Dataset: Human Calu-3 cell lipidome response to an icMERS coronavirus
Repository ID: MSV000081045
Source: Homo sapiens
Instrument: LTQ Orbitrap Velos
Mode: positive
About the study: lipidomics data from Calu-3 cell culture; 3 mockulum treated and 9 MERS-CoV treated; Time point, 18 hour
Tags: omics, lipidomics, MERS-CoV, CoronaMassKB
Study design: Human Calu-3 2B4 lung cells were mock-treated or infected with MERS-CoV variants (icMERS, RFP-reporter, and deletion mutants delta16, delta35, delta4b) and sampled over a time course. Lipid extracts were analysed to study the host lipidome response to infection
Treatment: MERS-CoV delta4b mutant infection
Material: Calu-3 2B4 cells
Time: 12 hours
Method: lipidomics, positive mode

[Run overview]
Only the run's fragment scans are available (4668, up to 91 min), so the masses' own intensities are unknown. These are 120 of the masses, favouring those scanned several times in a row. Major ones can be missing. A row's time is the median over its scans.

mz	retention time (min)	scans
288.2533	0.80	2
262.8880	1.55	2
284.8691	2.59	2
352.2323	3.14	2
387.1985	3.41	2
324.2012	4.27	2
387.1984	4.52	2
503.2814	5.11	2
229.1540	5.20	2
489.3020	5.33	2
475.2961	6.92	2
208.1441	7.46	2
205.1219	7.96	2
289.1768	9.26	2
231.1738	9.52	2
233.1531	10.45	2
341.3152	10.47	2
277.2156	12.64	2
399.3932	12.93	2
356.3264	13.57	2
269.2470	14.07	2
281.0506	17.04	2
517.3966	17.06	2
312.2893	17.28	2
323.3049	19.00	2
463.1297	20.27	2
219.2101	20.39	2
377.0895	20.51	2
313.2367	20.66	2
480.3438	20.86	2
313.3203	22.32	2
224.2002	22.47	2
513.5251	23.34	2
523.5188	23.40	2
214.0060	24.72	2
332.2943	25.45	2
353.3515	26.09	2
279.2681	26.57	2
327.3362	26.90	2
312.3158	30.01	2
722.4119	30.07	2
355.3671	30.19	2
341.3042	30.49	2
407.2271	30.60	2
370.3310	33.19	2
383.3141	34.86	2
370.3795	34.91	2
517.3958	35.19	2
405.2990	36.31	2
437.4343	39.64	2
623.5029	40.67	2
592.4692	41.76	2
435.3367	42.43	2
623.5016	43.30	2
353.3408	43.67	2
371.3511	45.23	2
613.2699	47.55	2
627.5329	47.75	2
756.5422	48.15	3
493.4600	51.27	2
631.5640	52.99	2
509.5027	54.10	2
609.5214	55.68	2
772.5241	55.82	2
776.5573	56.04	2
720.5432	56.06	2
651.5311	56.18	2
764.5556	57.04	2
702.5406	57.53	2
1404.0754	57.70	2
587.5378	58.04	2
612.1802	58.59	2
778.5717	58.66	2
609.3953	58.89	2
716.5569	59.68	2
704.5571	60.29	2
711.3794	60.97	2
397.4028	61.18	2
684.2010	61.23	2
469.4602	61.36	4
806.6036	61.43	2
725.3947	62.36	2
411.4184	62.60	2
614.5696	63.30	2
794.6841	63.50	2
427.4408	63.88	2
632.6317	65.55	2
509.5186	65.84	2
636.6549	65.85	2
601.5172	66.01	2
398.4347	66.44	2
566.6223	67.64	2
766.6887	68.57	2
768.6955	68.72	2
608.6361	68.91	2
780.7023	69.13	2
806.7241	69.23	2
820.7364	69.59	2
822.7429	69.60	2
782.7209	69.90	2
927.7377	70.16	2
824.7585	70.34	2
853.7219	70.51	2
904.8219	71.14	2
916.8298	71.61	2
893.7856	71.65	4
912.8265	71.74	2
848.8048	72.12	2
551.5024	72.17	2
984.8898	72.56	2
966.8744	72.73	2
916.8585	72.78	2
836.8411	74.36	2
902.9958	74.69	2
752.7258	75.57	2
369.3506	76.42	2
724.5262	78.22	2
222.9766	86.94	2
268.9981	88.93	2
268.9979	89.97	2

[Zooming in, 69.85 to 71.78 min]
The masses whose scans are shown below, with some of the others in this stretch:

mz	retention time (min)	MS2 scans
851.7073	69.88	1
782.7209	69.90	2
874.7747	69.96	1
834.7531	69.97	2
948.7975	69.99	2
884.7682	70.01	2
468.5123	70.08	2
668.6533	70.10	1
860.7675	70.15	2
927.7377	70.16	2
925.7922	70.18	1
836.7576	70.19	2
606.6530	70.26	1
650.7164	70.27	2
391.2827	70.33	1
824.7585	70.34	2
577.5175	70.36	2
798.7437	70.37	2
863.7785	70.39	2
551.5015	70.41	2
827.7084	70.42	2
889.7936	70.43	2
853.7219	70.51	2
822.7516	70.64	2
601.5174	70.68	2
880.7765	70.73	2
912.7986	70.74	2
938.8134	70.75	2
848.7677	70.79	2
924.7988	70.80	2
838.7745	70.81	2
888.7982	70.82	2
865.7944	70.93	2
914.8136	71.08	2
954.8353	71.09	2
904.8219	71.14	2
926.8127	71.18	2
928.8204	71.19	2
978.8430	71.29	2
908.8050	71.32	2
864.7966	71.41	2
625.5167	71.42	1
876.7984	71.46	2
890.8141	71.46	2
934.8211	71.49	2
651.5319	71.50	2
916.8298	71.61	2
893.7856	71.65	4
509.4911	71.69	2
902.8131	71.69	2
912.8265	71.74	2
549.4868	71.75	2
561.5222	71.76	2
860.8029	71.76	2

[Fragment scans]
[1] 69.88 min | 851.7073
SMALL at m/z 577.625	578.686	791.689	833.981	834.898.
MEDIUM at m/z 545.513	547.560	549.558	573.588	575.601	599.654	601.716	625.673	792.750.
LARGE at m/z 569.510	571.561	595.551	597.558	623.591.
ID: The ion is C53H96NaO6+. A better scan would help confirm this.

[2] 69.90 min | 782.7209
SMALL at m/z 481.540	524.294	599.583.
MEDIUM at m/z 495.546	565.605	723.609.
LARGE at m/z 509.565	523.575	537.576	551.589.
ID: Tentative composition C48H96NO6+. A better scan would help confirm this.

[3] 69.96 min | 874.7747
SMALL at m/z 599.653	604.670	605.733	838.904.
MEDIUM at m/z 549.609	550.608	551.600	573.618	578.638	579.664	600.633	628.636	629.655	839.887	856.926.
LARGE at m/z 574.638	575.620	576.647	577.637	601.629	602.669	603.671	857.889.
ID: Tentative composition C55H102NO6+. The selected precursor is its M+2 isotope peak.

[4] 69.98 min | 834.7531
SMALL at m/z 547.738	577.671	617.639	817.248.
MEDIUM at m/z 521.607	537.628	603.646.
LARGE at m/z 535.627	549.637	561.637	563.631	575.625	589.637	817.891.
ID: The ion is C52H100NO6+. A better scan would help confirm this.

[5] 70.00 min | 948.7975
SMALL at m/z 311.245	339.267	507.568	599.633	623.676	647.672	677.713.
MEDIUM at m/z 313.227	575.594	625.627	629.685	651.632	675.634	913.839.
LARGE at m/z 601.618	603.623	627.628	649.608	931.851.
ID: Tentative composition C61H106NO6+. A better scan would help confirm this.

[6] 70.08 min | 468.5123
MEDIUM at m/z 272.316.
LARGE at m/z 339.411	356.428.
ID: The ion is C31H66NO+. A better scan would help confirm this.

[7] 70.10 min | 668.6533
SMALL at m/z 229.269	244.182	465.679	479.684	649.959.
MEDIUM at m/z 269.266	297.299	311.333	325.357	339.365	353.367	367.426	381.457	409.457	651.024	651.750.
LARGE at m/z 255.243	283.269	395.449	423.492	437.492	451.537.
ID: Tentative composition C42H86NO4+. Much of the strong signal is not assigned to this ion.

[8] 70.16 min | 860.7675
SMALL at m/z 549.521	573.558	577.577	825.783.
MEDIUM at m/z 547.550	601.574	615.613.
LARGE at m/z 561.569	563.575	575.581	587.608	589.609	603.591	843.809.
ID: Tentative composition C54H102NO6+.

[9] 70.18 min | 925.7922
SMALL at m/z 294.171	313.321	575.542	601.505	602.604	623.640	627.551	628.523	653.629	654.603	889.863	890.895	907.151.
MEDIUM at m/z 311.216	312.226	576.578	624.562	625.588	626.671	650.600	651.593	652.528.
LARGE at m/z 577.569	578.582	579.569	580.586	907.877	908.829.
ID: Tentative composition C58H105N2O6+. Another ion of the same compound would help confirm this.

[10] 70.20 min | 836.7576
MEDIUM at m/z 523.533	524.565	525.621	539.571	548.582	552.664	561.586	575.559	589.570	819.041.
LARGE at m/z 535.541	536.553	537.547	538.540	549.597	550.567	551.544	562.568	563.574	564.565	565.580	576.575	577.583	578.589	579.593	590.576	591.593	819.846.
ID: Tentative composition C52H100NO6+. The selected precursor is its M+2 isotope peak. (p = 0.54)

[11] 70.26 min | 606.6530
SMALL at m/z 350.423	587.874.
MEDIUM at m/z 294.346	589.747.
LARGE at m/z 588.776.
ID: Likely inorganic or metal-containing ion. A better scan would help confirm this. (p = 0.78)

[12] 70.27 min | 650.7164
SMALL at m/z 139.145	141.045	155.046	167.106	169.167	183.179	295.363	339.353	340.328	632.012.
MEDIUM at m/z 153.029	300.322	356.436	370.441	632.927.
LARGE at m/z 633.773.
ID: Likely inorganic or metal-containing ion. A better scan would help confirm this. (p = 0.78)

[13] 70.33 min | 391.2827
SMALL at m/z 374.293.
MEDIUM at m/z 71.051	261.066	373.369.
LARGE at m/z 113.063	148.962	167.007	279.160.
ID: Likely formula C24H38O4 ([M+H]+, ion C24H39O4+). Much of the strong signal is not assigned to this ion.

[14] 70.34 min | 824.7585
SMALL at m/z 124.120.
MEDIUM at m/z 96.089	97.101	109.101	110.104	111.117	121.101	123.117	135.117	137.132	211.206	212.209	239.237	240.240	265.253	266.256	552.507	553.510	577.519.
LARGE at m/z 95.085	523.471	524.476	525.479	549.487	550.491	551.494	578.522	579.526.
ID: Tentative composition C51H100NO6+. The selected precursor is its M+2 isotope peak.

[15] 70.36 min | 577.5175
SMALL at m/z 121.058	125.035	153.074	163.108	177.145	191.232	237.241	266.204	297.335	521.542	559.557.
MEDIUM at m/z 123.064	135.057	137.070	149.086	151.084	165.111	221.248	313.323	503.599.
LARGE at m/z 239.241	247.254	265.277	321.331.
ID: The ion is C37H69O4+. A better scan would help confirm this. Much of the strong signal is not assigned to this ion.

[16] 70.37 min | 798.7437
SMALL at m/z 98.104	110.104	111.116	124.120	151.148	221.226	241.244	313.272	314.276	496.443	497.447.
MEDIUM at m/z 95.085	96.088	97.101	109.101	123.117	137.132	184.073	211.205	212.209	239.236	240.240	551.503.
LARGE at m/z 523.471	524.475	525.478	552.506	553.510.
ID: By mass alone: 137.132 C10H17+, 123.117 C9H15+, 109.101 C8H13+, 97.101 C7H13+, 95.085 C7H11+. No confident formula. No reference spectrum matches.

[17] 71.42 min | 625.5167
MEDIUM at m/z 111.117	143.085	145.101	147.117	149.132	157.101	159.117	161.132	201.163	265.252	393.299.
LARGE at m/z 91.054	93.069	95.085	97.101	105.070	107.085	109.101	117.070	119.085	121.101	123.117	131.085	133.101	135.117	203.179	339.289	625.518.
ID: Likely formula C41H70O5 ([M+H-H2O]+, ion C41H69O4+). (p = 0.98). Class: Glycerolipids.
Peak assignments:
  m/z 91.054 C7H7+
  m/z 93.069 C7H9+
  m/z 95.085 C7H11+
  m/z 97.101 C7H13+
  m/z 105.070 C8H9+
  m/z 107.085 C8H11+
  m/z 109.101 C8H13+
  m/z 111.117 C8H15+
  m/z 117.070 C9H9+
  m/z 119.085 C9H11+
  m/z 121.101 C9H13+
  m/z 123.117 C9H15+
  m/z 131.085 C10H11+
  m/z 133.101 C10H13+
  m/z 135.117 C10H15+
  m/z 143.085 C11H11+
  m/z 145.101 C11H13+
  m/z 147.117 C11H15+
  m/z 149.132 C11H17+
  m/z 157.101 C12H13+
  m/z 159.117 C12H15+
  m/z 161.132 C12H17+
  m/z 201.163 C15H21+
  m/z 203.179 C15H23+
  m/z 265.252 C18H33O+
  m/z 339.289 C21H39O3+
  m/z 393.299 C24H41O4+
  m/z 625.518 C41H69O4+ precursor

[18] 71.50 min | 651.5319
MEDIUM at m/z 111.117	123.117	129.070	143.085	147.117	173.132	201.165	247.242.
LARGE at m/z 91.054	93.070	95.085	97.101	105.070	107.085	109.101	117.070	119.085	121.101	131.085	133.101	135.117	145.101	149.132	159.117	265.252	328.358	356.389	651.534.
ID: The ion is C43H71O4+. (p = 0.90). Class: Glycerolipids.
Peak assignments:
  m/z 91.054 C7H7+
  m/z 93.070 C7H9+
  m/z 95.085 C7H11+
  m/z 97.101 C7H13+
  m/z 105.070 C8H9+
  m/z 107.085 C8H11+
  m/z 109.101 C8H13+
  m/z 111.117 C8H15+
  m/z 117.070 C9H9+
  m/z 119.085 C9H11+
  m/z 121.101 C9H13+
  m/z 123.117 C9H15+
  m/z 129.070 C10H9+
  m/z 131.085 C10H11+
  m/z 133.101 C10H13+
  m/z 135.117 C10H15+
  m/z 143.085 C11H11+
  m/z 145.101 C11H13+
  m/z 147.117 C11H15+
  m/z 149.132 C11H17+
  m/z 159.117 C12H15+
  m/z 173.132 C13H17+
  m/z 247.242 C18H31+
  m/z 265.252 C18H33O+
  m/z 651.534 C43H71O4+ precursor

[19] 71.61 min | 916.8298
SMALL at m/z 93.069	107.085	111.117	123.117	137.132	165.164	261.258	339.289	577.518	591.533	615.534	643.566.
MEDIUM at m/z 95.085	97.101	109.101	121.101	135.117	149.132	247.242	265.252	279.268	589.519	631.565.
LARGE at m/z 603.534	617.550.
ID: [M+NH4]+ of TG 55:3, C58H106O6 (rule-based lipid annotation). Sum composition; the individual chains are not resolved.
Peak assignments:
  m/z 95.085 C7H11+
  m/z 97.101 C7H13+
  m/z 109.101 C8H13+
  m/z 121.101 C9H13+
  m/z 123.117 C9H15+
  m/z 135.117 C10H15+
  m/z 149.132 C11H17+
  m/z 247.242 C18H31+
  m/z 265.252 C18H33O+
  m/z 279.268 C19H35O+
  m/z 589.519 C38H69O4+
  m/z 603.534 C39H71O4+
  m/z 617.550 C40H73O4+
  m/z 631.565 C41H75O4+

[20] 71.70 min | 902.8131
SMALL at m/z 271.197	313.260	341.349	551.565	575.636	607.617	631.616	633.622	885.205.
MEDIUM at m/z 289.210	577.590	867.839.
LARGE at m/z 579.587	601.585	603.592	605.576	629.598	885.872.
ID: The ion is C57H108NO6+. (p = 0.98). Class: Glycerolipids.
Peak assignments:
  m/z 577.590 C39H77O2+
  m/z 579.587 C42H75+
  m/z 607.617 C44H79+

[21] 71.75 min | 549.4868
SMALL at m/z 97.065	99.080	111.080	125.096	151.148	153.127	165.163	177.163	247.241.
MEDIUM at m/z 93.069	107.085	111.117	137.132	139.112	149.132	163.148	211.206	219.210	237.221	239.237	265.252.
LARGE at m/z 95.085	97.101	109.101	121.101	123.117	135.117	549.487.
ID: The ion is C35H65O4+. (p = 0.99).
Peak assignments:
  m/z 93.069 C7H9+
  m/z 95.085 C7H11+
  m/z 97.101 C7H13+
  m/z 99.080 C6H11O+
  m/z 107.085 C8H11+
  m/z 109.101 C8H13+
  m/z 111.117 C8H15+
  m/z 121.101 C9H13+
  m/z 123.117 C9H15+
  m/z 125.096 C8H13O+
  m/z 135.117 C10H15+
  m/z 137.132 C10H17+
  m/z 139.112 C9H15O+
  m/z 149.132 C11H17+
  m/z 151.148 C11H19+
  m/z 153.127 C10H17O+
  m/z 163.148 C12H19+
  m/z 165.163 C12H21+
  m/z 177.163 C13H21+
  m/z 211.206 C14H27O+
  m/z 219.210 C16H27+
  m/z 237.221 C16H29O+
  m/z 239.237 C16H31O+
  m/z 247.241 C18H31+
  m/z 265.252 C18H33O+
  m/z 549.487 C35H65O4+ precursor

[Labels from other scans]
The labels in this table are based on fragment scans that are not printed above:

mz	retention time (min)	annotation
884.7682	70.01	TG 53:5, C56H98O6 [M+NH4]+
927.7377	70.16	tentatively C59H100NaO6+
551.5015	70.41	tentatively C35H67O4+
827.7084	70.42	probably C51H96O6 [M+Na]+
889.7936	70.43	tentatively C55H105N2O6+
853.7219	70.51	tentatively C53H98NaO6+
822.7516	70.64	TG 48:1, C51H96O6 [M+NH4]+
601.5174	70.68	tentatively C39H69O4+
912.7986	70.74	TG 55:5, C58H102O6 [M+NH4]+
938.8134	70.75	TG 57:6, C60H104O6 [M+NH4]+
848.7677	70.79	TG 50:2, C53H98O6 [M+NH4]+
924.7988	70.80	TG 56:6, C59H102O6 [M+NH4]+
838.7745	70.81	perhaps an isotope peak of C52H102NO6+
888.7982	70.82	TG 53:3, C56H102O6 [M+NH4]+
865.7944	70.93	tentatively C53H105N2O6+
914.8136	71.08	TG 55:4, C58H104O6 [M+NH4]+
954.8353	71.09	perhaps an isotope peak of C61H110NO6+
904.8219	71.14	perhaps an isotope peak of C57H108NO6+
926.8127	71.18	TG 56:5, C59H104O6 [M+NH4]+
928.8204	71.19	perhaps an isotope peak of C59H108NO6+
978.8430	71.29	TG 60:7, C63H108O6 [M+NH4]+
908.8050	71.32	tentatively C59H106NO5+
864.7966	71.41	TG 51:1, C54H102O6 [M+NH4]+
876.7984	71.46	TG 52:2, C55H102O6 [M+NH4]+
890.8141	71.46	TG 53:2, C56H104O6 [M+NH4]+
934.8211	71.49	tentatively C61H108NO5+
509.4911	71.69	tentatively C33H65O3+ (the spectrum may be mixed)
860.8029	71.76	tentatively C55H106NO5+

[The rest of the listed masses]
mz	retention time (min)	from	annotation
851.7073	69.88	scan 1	probably C53H96NaO6+
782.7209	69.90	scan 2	tentatively C48H96NO6+
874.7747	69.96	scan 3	perhaps an isotope peak of C55H102NO6+
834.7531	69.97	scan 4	probably C52H100NO6+
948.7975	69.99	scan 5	tentatively C61H106NO6+
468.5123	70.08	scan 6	probably C31H66NO+
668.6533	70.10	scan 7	tentatively C42H86NO4+ (the spectrum may be mixed)
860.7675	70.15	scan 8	tentatively C54H102NO6+
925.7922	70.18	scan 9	tentatively C58H105N2O6+
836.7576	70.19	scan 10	perhaps an isotope peak of C52H100NO6+
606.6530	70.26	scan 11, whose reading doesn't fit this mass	not assigned
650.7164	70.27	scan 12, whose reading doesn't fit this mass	not assigned
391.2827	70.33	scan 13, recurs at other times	probably C24H38O4 [M+H]+ (the spectrum may be mixed) (perhaps background, or a peak's tail)
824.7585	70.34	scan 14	perhaps an isotope peak of C51H100NO6+
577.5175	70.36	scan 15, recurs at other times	probably C37H69O4+ (the spectrum may be mixed) (perhaps background, or a peak's tail)
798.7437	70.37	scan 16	not assigned
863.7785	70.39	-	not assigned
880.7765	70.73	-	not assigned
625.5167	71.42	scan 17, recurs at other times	probably C41H70O5 [M+H-H2O]+ (perhaps background, or a peak's tail)
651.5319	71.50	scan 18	C43H71O4+
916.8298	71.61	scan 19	TG 55:3, C58H106O6 [M+NH4]+
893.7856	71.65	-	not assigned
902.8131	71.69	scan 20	C57H108NO6+
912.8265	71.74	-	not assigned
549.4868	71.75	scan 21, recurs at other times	C35H65O4+ (perhaps background, or a peak's tail)
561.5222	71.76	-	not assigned